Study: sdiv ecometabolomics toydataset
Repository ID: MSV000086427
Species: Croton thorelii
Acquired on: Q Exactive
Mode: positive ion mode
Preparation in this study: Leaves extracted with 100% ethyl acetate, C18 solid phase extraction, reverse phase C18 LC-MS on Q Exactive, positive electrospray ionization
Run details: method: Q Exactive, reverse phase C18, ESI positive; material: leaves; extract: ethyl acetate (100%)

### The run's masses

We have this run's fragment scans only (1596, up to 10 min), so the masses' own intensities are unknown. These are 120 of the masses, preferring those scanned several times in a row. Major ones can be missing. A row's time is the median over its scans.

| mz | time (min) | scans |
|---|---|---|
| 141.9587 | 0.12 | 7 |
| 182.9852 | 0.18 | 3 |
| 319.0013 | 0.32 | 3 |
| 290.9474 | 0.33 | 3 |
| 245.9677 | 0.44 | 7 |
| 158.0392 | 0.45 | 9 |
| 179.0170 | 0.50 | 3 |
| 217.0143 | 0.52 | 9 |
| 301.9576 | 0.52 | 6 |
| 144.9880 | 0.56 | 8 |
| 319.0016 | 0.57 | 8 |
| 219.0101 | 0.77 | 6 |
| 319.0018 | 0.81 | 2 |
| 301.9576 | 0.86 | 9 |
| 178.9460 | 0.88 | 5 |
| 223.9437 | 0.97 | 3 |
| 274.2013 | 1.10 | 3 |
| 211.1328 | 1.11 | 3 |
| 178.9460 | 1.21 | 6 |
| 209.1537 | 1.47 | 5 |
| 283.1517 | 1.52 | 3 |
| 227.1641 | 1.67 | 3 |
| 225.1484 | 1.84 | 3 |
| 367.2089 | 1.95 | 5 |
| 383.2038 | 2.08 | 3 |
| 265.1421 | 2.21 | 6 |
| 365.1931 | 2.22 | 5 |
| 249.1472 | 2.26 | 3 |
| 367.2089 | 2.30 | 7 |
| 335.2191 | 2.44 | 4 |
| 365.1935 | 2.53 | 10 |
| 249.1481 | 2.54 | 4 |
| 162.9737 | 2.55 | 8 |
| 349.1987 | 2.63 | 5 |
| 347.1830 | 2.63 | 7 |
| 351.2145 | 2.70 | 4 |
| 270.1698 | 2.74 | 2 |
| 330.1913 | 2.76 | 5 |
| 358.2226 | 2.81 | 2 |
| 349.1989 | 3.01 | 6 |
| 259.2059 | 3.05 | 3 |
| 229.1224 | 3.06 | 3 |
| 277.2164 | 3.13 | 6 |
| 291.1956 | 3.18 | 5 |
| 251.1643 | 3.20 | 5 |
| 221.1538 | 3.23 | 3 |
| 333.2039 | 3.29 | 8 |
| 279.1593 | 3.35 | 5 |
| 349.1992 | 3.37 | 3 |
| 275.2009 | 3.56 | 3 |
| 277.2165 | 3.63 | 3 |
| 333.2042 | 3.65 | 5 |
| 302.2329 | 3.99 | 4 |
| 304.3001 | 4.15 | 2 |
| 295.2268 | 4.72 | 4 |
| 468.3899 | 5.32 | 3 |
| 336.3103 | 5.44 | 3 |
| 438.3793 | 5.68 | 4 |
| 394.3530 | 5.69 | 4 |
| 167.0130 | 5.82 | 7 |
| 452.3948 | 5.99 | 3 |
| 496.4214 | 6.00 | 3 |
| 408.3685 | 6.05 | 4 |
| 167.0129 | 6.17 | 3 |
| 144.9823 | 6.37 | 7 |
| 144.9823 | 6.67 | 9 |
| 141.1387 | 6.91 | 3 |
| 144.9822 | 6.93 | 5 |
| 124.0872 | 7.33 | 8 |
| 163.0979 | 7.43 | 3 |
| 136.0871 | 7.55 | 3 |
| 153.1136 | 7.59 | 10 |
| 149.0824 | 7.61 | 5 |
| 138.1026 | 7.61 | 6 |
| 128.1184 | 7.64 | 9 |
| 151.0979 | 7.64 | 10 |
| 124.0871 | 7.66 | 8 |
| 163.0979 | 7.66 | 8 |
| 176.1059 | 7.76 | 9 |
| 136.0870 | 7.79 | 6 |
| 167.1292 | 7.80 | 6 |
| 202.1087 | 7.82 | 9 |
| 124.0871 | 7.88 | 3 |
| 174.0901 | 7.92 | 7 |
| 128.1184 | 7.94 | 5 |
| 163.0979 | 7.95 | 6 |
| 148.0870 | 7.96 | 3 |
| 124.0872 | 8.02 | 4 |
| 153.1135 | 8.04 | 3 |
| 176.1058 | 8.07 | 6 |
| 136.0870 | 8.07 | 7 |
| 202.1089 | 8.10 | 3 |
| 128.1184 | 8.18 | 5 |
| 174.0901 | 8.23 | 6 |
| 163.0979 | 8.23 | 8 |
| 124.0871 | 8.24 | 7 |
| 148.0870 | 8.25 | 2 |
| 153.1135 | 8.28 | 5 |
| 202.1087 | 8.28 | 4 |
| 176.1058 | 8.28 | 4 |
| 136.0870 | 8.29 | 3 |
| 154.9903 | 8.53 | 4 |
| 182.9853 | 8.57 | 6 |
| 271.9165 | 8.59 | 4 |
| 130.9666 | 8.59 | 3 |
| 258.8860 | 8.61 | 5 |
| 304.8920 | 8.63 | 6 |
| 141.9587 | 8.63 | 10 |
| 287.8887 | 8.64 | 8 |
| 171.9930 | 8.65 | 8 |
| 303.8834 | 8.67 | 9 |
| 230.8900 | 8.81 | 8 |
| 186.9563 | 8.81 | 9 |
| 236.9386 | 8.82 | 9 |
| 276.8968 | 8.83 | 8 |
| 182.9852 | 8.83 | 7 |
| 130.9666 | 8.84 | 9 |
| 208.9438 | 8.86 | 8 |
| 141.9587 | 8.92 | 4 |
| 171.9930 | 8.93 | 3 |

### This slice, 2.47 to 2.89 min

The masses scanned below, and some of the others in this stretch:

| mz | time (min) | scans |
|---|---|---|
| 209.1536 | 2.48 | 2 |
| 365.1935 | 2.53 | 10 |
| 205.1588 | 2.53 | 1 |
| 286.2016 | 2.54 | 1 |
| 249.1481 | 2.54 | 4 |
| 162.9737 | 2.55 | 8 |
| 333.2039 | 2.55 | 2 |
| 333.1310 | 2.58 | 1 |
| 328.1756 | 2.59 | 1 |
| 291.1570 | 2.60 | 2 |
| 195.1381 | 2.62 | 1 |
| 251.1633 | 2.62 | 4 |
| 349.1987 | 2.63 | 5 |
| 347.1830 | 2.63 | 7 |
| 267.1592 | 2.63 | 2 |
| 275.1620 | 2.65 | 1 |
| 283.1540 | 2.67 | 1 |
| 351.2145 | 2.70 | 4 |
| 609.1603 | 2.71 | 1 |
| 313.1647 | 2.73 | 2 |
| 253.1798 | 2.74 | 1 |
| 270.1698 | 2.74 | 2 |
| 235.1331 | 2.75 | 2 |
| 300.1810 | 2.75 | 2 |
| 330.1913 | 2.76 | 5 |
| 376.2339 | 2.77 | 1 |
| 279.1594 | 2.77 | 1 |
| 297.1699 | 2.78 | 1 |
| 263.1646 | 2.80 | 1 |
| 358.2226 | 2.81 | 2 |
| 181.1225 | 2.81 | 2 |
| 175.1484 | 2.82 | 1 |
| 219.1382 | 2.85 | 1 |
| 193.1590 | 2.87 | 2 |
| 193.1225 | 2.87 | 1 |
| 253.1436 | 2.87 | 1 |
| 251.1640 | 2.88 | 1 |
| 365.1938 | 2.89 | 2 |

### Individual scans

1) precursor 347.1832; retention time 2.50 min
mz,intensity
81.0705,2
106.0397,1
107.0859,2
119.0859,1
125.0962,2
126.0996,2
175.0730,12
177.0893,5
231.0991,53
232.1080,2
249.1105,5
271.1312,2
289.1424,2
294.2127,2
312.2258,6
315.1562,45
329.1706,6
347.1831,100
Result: C18H28NaO5+; most likely C18H28O5 as [M+Na]+. No structure assigned. Confidence 0.88.
Peak assignments: 107.0859 = C8H11+ | 175.0730 = C9H12NaO2+ (C9H16O3 lost) | 177.0893 = C9H14NaO2+ (C9H14O3 lost) | 231.0991 = C12H16NaO3+ (C6H12O2 lost) | 249.1105 = C12H18NaO4+ (C6H10O lost) | 347.1831 = C18H28NaO5+ precursor

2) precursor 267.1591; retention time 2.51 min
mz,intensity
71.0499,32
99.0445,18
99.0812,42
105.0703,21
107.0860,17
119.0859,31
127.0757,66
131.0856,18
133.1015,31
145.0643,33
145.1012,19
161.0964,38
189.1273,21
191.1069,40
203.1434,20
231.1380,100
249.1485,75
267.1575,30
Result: Ion formula C15H23O4+; adduct and structure open. Confidence 1.00.
Peak assignments: 71.0499 = C4H7O+ (C11H16O3 lost) | 99.0445 = C5H7O2+ (C10H16O2 lost) | 99.0812 = C6H11O+ (C9H12O3 lost) | 105.0703 = C8H9+ (C7H14O4 lost) | 107.0860 = C8H11+ (C7H12O4 lost) | 119.0859 = C9H11+ (C6H12O4 lost) | 127.0757 = C7H11O2+ (C8H12O2 lost) | 131.0856 = C10H11+ (C5H12O4 lost) | 133.1015 = C10H13+ (C5H10O4 lost) | 145.0643 = C10H9O+ | 145.1012 = C11H13+ (C4H10O4 lost) | 161.0964 = C11H13O+ (C4H10O3 lost) | 189.1273 = C13H17O+ (C2H6O3 lost) | 191.1069 = C12H15O2+ (C3H8O2 lost) | 203.1434 = C14H19O+ (CH2O2 + H2O lost) | 231.1380 = C15H19O2+ (2 H2O lost) | 249.1485 = C15H21O3+ (H2O lost) | 267.1575 = C15H23O4+ precursor

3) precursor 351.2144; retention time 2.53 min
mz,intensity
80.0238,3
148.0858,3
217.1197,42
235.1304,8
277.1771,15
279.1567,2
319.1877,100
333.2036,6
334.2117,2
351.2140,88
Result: Tentative composition C18H32NaO5+. This ion alone may not settle the call.

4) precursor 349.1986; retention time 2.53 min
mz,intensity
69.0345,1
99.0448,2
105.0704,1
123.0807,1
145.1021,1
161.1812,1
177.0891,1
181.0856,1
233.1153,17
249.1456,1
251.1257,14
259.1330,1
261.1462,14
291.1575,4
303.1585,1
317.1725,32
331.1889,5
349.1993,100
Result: C18H30NaO5+; most likely C18H30O5 as [M+Na]+. No structure assigned. Confidence 0.93.
Peak assignments: 99.0448 = C5H7O2+ | 177.0891 = C9H14NaO2+ (C9H16O3 lost) | 233.1153 = C12H18NaO3+ (C6H12O2 lost) | 251.1257 = C12H20NaO4+ (C6H10O lost) | 261.1462 = C14H22NaO3+ (C4H8O2 lost) | 291.1575 = C15H24NaO4+ (C3H6O lost) | 317.1725 = C17H26NaO4+ (CH4O lost) | 331.1889 = C18H28NaO4+ (H2O lost) | 349.1993 = C18H30NaO5+ precursor

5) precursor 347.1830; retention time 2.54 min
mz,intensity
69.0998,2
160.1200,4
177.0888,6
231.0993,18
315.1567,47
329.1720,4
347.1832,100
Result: C18H28NaO5+; most likely C18H28O5 as [M+Na]+. No structure assigned. Confidence 0.90.
Peak assignments: 177.0888 = C9H14NaO2+ (C9H14O3 lost) | 231.0993 = C12H16NaO3+ (C6H12O2 lost) | 315.1567 = C17H24NaO4+ (CH4O lost) | 347.1832 = C18H28NaO5+ precursor

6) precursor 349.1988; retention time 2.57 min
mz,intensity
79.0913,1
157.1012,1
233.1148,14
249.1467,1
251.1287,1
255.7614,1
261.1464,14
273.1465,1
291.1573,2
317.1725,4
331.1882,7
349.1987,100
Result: C18H30NaO5+; most likely C18H30O5 as [M+Na]+. No structure assigned. Confidence 0.93.
Peak assignments: 157.1012 = C12H13+ | 233.1148 = C12H18NaO3+ (C6H12O2 lost) | 249.1467 = C13H22NaO3+ (C5H8O2 lost) | 251.1287 = C14H19O4+ | 261.1464 = C14H22NaO3+ (C4H8O2 lost) | 273.1465 = C15H22NaO3+ (C3H8O2 lost) | 291.1573 = C15H24NaO4+ (C3H6O lost) | 317.1725 = C17H26NaO4+ (CH4O lost) | 331.1882 = C18H28NaO4+ (H2O lost) | 349.1987 = C18H30NaO5+ precursor

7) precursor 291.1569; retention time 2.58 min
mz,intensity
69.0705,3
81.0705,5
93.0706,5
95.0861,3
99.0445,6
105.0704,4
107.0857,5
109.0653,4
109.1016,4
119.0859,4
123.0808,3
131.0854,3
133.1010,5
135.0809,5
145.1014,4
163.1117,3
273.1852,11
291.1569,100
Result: C15H24NaO4+; most likely C15H24O4 as [M+Na]+. No structure assigned. This scan alone may not settle the call. Confidence 0.90.
Peak assignments: 69.0705 = C5H9+ | 81.0705 = C6H9+ | 93.0706 = C7H9+ (C8H15NaO4 lost) | 95.0861 = C7H11+ (C8H13NaO4 lost) | 99.0445 = C5H7O2+ (C10H17NaO2 lost) | 105.0704 = C8H9+ (C7H15NaO4 lost) | 107.0857 = C8H11+ (C7H13NaO4 lost) | 109.0653 = C7H9O+ (C8H15NaO3 lost) | 109.1016 = C8H13+ (C7H11NaO4 lost) | 119.0859 = C9H11+ (C6H13NaO4 lost) | 123.0808 = C8H11O+ (C7H13NaO3 lost) | 131.0854 = C10H11+ | 133.1010 = C10H13+ (C5H11NaO4 lost) | 135.0809 = C9H11O+ (C6H13NaO3 lost) | 145.1014 = C11H13+ | 163.1117 = C11H15O+ (C4H9NaO3 lost) | 291.1569 = C15H24NaO4+ precursor

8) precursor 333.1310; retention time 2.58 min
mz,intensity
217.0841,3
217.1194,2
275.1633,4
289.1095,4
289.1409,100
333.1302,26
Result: Tentative composition C16H22NaO6+. Confidence 0.85.
Peak assignments: 289.1409 = C15H22NaO4+ (CO2 lost) | 333.1302 = C16H22NaO6+ precursor

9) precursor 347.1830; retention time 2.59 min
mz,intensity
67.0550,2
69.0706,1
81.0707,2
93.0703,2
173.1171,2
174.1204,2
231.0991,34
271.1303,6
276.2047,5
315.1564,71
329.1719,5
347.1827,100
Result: C18H28NaO5+; most likely C18H28O5 as [M+Na]+. No structure assigned.

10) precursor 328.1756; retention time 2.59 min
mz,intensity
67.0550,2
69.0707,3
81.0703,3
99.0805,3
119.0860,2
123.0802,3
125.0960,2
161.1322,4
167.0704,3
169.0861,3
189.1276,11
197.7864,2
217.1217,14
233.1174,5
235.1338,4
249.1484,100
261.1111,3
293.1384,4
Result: Tentative composition C16H26NO6+. Confidence 0.83.
Peak assignments: 189.1276 = C13H17O+ (C3H9NO5 lost) | 233.1174 = C14H17O3+ | 235.1338 = C14H19O3+ (C2H7NO3 lost) | 249.1484 = C15H21O3+ (CH5NO3 lost) | 293.1384 = C16H21O5+ (H2O + NH3 lost)

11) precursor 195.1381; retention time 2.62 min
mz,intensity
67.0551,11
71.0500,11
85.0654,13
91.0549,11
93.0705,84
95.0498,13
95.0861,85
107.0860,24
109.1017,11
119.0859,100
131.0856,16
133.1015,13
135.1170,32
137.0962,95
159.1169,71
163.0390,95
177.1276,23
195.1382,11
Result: Ion formula C12H19O2+; adduct and structure open. Confidence 1.00.
Peak assignments: 67.0551 = C5H7+ (C7H12O2 lost) | 71.0500 = C4H7O+ (C8H12O lost) | 85.0654 = C5H9O+ (C7H10O lost) | 91.0549 = C7H7+ (C5H12O2 lost) | 93.0705 = C7H9+ (C5H10O2 lost) | 95.0498 = C6H7O+ (C6H12O lost) | 95.0861 = C7H11+ (C5H8O2 lost) | 107.0860 = C8H11+ (C4H8O2 lost) | 109.1017 = C8H13+ (C4H6O2 lost) | 119.0859 = C9H11+ (C3H8O2 lost) | 131.0856 = C10H11+ | 133.1015 = C10H13+ (C2H6O2 lost) | 135.1170 = C10H15+ (C2H4O2 lost) | 137.0962 = C9H13O+ (C3H6O lost) | 159.1169 = C12H15+ (2 H2O lost) | 177.1276 = C12H17O+ (H2O lost) | 195.1382 = C12H19O2+ precursor

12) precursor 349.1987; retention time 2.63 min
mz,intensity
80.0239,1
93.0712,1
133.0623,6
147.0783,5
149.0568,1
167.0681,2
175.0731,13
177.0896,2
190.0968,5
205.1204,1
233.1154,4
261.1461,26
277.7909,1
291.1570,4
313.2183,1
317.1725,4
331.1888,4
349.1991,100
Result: Tentative composition C18H30NaO5+. Confidence 0.80.
Peak assignments: 133.0623 = C7H10NaO+ | 147.0783 = C8H12NaO+ | 149.0568 = C7H10NaO2+ | 167.0681 = C7H12NaO3+ (C11H18O2 lost) | 175.0731 = C9H12NaO2+ (C9H18O3 lost) | 177.0896 = C9H14NaO2+ (C9H16O3 lost) | 205.1204 = C11H18NaO2+ (C7H12O3 lost) | 233.1154 = C12H18NaO3+ (C6H12O2 lost) | 261.1461 = C14H22NaO3+ (C4H8O2 lost) | 291.1570 = C15H24NaO4+ (C3H6O lost) | 317.1725 = C17H26NaO4+ (CH4O lost) | 331.1888 = C18H28NaO4+ (H2O lost) | 349.1991 = C18H30NaO5+ precursor

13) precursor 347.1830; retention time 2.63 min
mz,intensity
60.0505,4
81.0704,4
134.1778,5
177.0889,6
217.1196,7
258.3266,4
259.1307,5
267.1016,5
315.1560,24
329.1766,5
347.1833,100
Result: Tentative composition C18H28NaO5+.

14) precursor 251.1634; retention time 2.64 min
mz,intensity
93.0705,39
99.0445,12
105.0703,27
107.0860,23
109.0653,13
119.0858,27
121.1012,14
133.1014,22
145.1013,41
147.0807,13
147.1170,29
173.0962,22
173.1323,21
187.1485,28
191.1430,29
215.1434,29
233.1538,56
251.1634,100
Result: Level 3: related to the [M+H-H2O]+ ion of 5-hydroxyculmorin, CC1(C)C(O)CCC2(C)C3C(O)CC2(C)C(O)C31, with +O -H2 (+13.9793 Da). 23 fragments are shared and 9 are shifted. Ion formula C15H23O3+. Reads as CH2 oxidized to a carbonyl. The link is tentative.
Peak assignments: 93.0705 = C7H9+ (C8H14O3 lost) | 99.0445 = C5H7O2+ (C10H16O lost) | 105.0703 = C8H9+ (C7H14O3 lost) | 107.0860 = C8H11+ (C7H12O3 lost) | 109.0653 = C7H9O+ (C8H14O2 lost) | 119.0858 = C9H11+ (C6H12O3 lost) | 121.1012 = C9H13+ (C6H10O3 lost) | 133.1014 = C10H13+ (C5H10O3 lost) | 145.1013 = C11H13+ (C4H10O3 lost) | 147.0807 = C10H11O+ (C5H12O2 lost) | 147.1170 = C11H15+ (C4H8O3 lost) | 173.0962 = C12H13O+ | 173.1323 = C13H17+ (C2H6O3 lost) | 191.1430 = C13H19O+ (C2H4O2 lost) | 215.1434 = C15H19O+ (2 H2O lost) | 233.1538 = C15H21O2+ (H2O lost) | 251.1634 = C15H23O3+ precursor

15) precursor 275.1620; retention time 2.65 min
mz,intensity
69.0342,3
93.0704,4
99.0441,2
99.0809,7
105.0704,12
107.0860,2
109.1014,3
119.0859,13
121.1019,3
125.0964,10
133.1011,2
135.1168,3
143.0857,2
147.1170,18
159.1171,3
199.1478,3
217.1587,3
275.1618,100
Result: Tentative composition C15H24NaO3+. Confidence 0.55.
Peak assignments: 69.0342 = C4H5O+ | 93.0704 = C7H9+ (C8H15NaO3 lost) | 99.0441 = C5H7O2+ (C10H17NaO lost) | 99.0809 = C6H11O+ (C9H13NaO2 lost) | 105.0704 = C8H9+ (C7H15NaO3 lost) | 107.0860 = C8H11+ (C7H13NaO3 lost) | 109.1014 = C8H13+ (C7H11NaO3 lost) | 119.0859 = C9H11+ (C6H13NaO3 lost) | 121.1019 = C9H13+ (C6H11NaO3 lost) | 125.0964 = C8H13O+ (C7H11NaO2 lost) | 133.1011 = C10H13+ (C5H11NaO3 lost) | 135.1168 = C10H15+ (C5H9NaO3 lost) | 143.0857 = C11H11+ | 147.1170 = C11H15+ (C4H9NaO3 lost) | 159.1171 = C12H15+ | 199.1478 = C15H19+ | 217.1587 = C15H21O+ | 275.1618 = C15H24NaO3+ precursor

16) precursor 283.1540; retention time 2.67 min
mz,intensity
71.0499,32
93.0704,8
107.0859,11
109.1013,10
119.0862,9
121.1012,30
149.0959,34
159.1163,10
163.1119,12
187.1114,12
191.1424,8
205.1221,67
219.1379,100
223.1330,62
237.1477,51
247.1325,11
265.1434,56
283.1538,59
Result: [M+H]+ of C15H22O5; probably artemisinin, CC1CCC2C(C)C(=O)OC3OC4(C)CCC1C32OO4 or a near isomer. Confidence 0.82.
Structure candidates for C15H22O5 [M+H]+, most likely first: artemisinin, CC1CCC2C(C)C(=O)OC3OC4(C)CCC1C32OO4 0.48 | CCC1C(=O)OC2OC3(C)CCC4CCCC1C42OO3 0.10 | CC1CCC2CC(=O)OC3(C)OC4(C)CCC1C23OO4 0.08 | CC1CCC2C(C)(C=O)OC3OC4(C)CCC1C32OO4 0.08 | CC1C(=O)OC2OC3(C)CCC4(O)C(C)CCC1C24O3 0.04 | none of these 0.22
Peak assignments: 71.0499 = C4H7O+ | 93.0704 = C7H9+ (C8H14O5 lost) | 107.0859 = C8H11+ (C7H12O5 lost) | 109.1013 = C8H13+ (C7H10O5 lost) | 119.0862 = C9H11+ (C6H12O5 lost) | 121.1012 = C9H13+ (C6H10O5 lost) | 149.0959 = C10H13O+ (C5H10O4 lost) | 163.1119 = C11H15O+ (C4H8O4 lost) | 187.1114 = C13H15O+ | 205.1221 = C13H17O2+ (C2H6O3 lost) | 219.1379 = C14H19O2+ (CH2O2 + H2O lost) | 223.1330 = C13H19O3+ (C2H4O2 lost) | 265.1434 = C15H21O4+ (H2O lost) | 283.1538 = C15H23O5+ precursor

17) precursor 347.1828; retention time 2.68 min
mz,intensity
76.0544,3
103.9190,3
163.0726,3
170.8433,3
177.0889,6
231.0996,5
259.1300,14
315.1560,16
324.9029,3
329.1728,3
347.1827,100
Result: Tentative composition C18H28NaO5+. This scan alone may not settle the call.

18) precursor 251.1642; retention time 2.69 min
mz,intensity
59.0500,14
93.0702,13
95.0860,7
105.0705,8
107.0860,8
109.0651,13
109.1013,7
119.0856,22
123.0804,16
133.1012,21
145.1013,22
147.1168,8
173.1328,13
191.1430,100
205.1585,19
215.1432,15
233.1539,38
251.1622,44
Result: Ion formula C15H23O3+; adduct and structure open. Confidence 1.00.
Peak assignments: 59.0500 = C3H7O+ (C12H16O2 lost) | 93.0702 = C7H9+ (C8H14O3 lost) | 95.0860 = C7H11+ (C8H12O3 lost) | 105.0705 = C8H9+ (C7H14O3 lost) | 107.0860 = C8H11+ (C7H12O3 lost) | 109.0651 = C7H9O+ (C8H14O2 lost) | 109.1013 = C8H13+ (C7H10O3 lost) | 119.0856 = C9H11+ (C6H12O3 lost) | 123.0804 = C8H11O+ (C7H12O2 lost) | 133.1012 = C10H13+ (C5H10O3 lost) | 145.1013 = C11H13+ (C4H10O3 lost) | 147.1168 = C11H15+ (C4H8O3 lost) | 173.1328 = C13H17+ (C2H6O3 lost) | 191.1430 = C13H19O+ (C2H4O2 lost) | 205.1585 = C14H21O+ (CH2O2 lost) | 215.1432 = C15H19O+ (2 H2O lost) | 233.1539 = C15H21O2+ (H2O lost) | 251.1622 = C15H23O3+ precursor

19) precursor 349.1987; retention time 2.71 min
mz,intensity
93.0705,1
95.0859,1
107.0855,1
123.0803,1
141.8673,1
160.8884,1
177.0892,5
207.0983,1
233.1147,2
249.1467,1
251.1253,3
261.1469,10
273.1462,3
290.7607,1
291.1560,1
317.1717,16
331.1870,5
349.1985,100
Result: C18H30NaO5+; most likely C18H30O5 as [M+Na]+. No structure assigned. Confidence 0.90.
Peak assignments: 93.0705 = C7H9+ | 95.0859 = C7H11+ | 107.0855 = C8H11+ | 123.0803 = C8H11O+ | 177.0892 = C9H14NaO2+ (C9H16O3 lost) | 233.1147 = C12H18NaO3+ (C6H12O2 lost) | 249.1467 = C13H22NaO3+ (C5H8O2 lost) | 251.1253 = C12H20NaO4+ (C6H10O lost) | 261.1469 = C14H22NaO3+ (C4H8O2 lost) | 273.1462 = C15H22NaO3+ (C3H8O2 lost) | 349.1985 = C18H30NaO5+ precursor

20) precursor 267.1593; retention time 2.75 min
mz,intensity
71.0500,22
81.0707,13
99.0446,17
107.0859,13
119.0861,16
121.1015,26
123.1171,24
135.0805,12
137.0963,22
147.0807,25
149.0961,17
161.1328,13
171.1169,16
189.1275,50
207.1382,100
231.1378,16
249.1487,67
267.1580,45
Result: Ion formula C15H23O4+; adduct and structure open. Confidence 1.00.
Peak assignments: 71.0500 = C4H7O+ (C11H16O3 lost) | 81.0707 = C6H9+ (C9H14O4 lost) | 99.0446 = C5H7O2+ (C10H16O2 lost) | 107.0859 = C8H11+ (C7H12O4 lost) | 119.0861 = C9H11+ (C6H12O4 lost) | 121.1015 = C9H13+ (C6H10O4 lost) | 123.1171 = C9H15+ (C6H8O4 lost) | 135.0805 = C9H11O+ (C6H12O3 lost) | 137.0963 = C9H13O+ (C6H10O3 lost) | 147.0807 = C10H11O+ (C5H12O3 lost) | 149.0961 = C10H13O+ (C5H10O3 lost) | 161.1328 = C12H17+ (C3H6O4 lost) | 171.1169 = C13H15+ | 189.1275 = C13H17O+ (C2H6O3 lost) | 207.1382 = C13H19O2+ (C2H4O2 lost) | 231.1378 = C15H19O2+ (2 H2O lost) | 249.1487 = C15H21O3+ (H2O lost) | 267.1580 = C15H23O4+ precursor

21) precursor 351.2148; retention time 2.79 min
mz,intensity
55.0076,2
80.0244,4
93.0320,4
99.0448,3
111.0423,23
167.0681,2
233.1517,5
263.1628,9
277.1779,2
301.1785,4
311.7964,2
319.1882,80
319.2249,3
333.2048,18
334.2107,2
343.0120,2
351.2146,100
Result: C18H32NaO5+; most likely C18H32O5 as [M+Na]+. No structure assigned. Confidence 0.84.
Peak assignments: 93.0320 = C4H6NaO+ | 111.0423 = C4H8NaO2+ | 233.1517 = C13H22NaO2+ (C5H10O3 lost) | 263.1628 = C14H24NaO3+ (C4H8O2 lost) | 319.1882 = C17H28NaO4+ (CH4O lost) | 333.2048 = C18H30NaO4+ (H2O lost) | 351.2146 = C18H32NaO5+ precursor

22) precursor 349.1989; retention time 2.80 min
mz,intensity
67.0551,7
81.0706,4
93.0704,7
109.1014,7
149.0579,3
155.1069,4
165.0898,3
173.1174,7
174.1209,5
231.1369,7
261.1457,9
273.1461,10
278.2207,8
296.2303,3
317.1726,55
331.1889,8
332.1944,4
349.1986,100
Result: Tentative composition C18H30NaO5+. Confidence 0.57.
Peak assignments: 67.0551 = C5H7+ | 81.0706 = C6H9+ | 93.0704 = C7H9+ | 109.1014 = C8H13+ | 149.0579 = C7H10NaO2+ | 155.1069 = C9H15O2+ (C9H15NaO3 lost) | 165.0898 = C8H14NaO2+ (C10H16O3 lost) | 173.1174 = C9H17O3+ (C9H13NaO2 lost) | 231.1369 = C13H20NaO2+ (C5H10O3 lost) | 273.1461 = C15H22NaO3+ (C3H8O2 lost) | 317.1726 = C17H26NaO4+ (CH4O lost) | 331.1889 = C18H28NaO4+ (H2O lost) | 349.1986 = C18H30NaO5+ precursor

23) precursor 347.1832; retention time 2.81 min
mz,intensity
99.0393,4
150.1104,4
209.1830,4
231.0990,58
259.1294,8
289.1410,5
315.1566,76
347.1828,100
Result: Tentative composition C18H28NaO5+. This scan alone may not settle the call. Confidence 0.69.
Peak assignments: 231.0990 = C12H16NaO3+ (C6H12O2 lost) | 289.1410 = C15H22NaO4+ (C3H6O lost) | 315.1566 = C17H24NaO4+ (CH4O lost) | 347.1828 = C18H28NaO5+ precursor

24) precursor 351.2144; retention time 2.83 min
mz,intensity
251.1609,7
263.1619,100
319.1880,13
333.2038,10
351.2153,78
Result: Tentative composition C18H32NaO5+. Confidence 0.71.
Peak assignments: 263.1619 = C14H24NaO3+ (C4H8O2 lost) | 319.1880 = C17H28NaO4+ (CH4O lost) | 333.2038 = C18H30NaO4+ (H2O lost) | 351.2153 = C18H32NaO5+ precursor

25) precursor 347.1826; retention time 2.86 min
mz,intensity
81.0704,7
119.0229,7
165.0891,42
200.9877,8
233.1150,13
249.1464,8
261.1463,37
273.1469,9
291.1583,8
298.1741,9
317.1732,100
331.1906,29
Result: Tentative composition C18H28NaO5+. This scan alone may not settle the call. Confidence 0.67.
Peak assignments: 81.0704 = C6H9+ | 165.0891 = C8H14NaO2+ (C10H14O3 lost) | 233.1150 = C12H18NaO3+ (C6H10O2 lost) | 249.1464 = C13H22NaO3+ (C5H6O2 lost) | 261.1463 = C14H22NaO3+ (C4H6O2 lost) | 273.1469 = C15H22NaO3+ (C3H6O2 lost) | 291.1583 = C15H24NaO4+ (C3H4O lost) | 317.1732 = C17H26NaO4+ (CH2O lost)

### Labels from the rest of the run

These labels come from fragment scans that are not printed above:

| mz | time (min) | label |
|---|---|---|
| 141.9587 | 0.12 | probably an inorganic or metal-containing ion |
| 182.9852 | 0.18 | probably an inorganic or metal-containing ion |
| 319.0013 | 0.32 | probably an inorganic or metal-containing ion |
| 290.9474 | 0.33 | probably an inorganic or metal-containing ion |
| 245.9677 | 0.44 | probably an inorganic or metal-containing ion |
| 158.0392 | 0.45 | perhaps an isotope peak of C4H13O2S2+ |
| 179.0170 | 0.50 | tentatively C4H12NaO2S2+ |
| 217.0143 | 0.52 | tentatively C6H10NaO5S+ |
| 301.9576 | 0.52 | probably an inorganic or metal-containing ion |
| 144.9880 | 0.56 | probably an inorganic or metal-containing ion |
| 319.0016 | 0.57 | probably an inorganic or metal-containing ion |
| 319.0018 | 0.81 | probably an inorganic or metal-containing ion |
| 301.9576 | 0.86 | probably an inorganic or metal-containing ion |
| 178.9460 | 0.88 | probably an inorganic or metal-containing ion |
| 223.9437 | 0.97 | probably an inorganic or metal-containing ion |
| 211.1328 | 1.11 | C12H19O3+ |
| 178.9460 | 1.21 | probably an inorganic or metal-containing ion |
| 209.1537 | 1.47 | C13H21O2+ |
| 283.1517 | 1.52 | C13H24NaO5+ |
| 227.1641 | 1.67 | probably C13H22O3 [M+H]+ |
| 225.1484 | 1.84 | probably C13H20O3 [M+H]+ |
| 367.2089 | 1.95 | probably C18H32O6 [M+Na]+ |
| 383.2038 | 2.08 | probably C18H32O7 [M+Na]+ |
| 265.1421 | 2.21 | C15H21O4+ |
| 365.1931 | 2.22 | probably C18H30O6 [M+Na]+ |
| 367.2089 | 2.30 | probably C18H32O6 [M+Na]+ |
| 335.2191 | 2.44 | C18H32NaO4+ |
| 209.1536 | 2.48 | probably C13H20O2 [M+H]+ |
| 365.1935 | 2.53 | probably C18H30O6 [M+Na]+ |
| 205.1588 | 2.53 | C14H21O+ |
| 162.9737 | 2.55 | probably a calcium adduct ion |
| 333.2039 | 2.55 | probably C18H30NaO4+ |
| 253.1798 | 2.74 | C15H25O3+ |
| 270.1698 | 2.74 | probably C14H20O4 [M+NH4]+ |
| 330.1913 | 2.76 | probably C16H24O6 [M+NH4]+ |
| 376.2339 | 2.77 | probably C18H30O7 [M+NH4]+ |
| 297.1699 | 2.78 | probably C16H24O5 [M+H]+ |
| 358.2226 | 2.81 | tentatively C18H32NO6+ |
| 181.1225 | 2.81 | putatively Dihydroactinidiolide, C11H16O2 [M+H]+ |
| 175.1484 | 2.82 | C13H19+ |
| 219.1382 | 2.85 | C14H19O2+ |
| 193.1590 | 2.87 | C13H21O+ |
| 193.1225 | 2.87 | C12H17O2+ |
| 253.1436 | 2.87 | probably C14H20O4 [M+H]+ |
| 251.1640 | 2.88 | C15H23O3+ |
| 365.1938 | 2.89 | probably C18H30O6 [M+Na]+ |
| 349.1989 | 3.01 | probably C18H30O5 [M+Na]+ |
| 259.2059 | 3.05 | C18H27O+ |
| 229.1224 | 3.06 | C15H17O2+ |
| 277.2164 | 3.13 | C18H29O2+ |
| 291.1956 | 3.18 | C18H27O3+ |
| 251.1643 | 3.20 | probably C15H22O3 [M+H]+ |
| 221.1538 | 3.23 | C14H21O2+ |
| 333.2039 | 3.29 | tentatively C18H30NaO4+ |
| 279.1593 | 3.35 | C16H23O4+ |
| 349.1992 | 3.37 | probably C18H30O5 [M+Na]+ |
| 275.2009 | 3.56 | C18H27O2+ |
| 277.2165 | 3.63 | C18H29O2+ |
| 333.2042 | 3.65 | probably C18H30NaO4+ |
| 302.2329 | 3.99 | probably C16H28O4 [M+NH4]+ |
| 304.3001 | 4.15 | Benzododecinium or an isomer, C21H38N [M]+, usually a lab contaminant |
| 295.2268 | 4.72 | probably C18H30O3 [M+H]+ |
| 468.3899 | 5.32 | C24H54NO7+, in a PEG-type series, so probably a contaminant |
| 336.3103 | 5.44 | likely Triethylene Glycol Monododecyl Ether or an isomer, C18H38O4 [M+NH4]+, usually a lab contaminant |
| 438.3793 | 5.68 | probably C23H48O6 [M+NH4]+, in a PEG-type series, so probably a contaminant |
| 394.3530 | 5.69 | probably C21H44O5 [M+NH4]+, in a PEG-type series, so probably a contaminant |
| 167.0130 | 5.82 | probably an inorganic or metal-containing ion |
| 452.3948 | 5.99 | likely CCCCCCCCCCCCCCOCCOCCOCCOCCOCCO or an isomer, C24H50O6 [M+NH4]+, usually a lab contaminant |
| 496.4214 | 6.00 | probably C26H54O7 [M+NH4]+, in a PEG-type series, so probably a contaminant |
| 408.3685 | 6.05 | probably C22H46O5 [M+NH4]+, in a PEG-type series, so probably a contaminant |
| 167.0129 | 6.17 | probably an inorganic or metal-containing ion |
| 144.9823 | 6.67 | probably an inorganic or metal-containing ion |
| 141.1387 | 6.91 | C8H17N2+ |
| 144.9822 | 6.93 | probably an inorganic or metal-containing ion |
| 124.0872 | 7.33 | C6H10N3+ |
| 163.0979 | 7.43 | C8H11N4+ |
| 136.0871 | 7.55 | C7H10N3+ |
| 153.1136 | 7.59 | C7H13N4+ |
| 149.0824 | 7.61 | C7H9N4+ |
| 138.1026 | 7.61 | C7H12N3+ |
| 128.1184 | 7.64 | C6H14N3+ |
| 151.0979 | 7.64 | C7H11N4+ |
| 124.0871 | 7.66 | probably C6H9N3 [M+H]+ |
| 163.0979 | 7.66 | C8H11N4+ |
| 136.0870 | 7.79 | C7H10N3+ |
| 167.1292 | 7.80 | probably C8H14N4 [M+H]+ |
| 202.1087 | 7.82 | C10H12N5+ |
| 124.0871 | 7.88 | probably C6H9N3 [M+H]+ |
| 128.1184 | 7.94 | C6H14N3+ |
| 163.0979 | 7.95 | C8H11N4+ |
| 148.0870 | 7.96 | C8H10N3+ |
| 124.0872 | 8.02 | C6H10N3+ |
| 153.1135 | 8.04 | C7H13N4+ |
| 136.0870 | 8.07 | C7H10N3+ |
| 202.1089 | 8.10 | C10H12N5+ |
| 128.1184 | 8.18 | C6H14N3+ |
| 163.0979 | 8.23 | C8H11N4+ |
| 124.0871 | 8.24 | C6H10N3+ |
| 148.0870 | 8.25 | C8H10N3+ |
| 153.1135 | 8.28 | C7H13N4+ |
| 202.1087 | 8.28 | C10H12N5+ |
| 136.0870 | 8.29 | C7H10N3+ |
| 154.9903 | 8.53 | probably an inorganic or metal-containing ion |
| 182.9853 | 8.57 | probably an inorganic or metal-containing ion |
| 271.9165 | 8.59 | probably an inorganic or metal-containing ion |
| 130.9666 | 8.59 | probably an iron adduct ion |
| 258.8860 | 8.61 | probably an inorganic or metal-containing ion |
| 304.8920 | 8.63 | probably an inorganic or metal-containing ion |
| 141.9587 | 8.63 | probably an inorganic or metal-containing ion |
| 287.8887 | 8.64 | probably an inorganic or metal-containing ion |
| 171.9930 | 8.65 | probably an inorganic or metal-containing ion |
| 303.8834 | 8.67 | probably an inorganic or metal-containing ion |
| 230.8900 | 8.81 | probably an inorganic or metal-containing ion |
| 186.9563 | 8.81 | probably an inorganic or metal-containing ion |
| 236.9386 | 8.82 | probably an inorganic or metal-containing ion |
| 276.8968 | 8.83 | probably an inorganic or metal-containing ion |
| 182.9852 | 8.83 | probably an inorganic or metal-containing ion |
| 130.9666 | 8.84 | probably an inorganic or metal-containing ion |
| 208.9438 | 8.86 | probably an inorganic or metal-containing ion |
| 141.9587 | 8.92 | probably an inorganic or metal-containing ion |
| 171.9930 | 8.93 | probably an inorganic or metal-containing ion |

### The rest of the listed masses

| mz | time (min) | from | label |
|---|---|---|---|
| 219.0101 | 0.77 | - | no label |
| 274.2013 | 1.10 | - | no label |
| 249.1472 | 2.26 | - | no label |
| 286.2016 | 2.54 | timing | probably [M+NH4]+ of the molecule that gives 291.1570 (C15H24O4) |
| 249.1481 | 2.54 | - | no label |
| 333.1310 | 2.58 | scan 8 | tentatively C16H22NaO6+ |
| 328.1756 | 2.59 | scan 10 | tentatively C16H26NO6+ |
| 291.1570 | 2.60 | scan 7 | probably C15H24O4 [M+Na]+ |
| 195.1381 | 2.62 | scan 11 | C12H19O2+ |
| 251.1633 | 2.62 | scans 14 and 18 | C15H23O3+ |
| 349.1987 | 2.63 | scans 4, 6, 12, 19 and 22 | probably C18H30O5 [M+Na]+ |
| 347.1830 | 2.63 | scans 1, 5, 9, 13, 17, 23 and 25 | probably C18H28O5 [M+Na]+ |
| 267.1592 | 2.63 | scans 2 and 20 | C15H23O4+ |
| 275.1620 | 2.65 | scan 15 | tentatively C15H24NaO3+ |
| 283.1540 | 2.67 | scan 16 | likely artemisinin or an isomer, C15H22O5 [M+H]+ |
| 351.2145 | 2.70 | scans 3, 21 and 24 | probably C18H32O5 [M+Na]+ |
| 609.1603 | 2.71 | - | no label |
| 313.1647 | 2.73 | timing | probably [M+H]+ of the molecule that gives 330.1913 (C16H24O6) |
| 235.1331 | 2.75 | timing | probably [M+H-H2O]+ of the molecule that gives 270.1698 (C14H20O4) |
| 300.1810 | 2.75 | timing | probably [M+NH4]+ of the molecule that gives 283.1540 (likely artemisinin or an isomer) |
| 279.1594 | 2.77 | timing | probably [M+H-H2O]+ of the molecule that gives 297.1699 (C16H24O5) |
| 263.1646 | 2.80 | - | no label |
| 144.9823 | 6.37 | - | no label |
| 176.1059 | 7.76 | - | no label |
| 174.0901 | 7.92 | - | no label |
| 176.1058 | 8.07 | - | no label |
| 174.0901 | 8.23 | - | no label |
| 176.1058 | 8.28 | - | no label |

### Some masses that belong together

- At 2.60 min, 2 masses probably come from one molecule, C15H24O4: 291.1570 [M+Na]+ and 286.2016 [M+NH4]+.
- At 2.67 min, 2 masses probably come from one molecule, likely artemisinin or an isomer (C15H22O5): 283.1540 [M+H]+ and 300.1810 [M+NH4]+.
- At 2.74 min, 2 masses probably come from one molecule, C14H20O4: 270.1698 [M+NH4]+ and 235.1331 [M+H-H2O]+.
- At 2.76 min, 2 masses probably come from one molecule, C16H24O6: 330.1913 [M+NH4]+ and 313.1647 [M+H]+.
- At 2.78 min, 2 masses probably come from one molecule, C16H24O5: 297.1699 [M+H]+ and 279.1594 [M+H-H2O]+.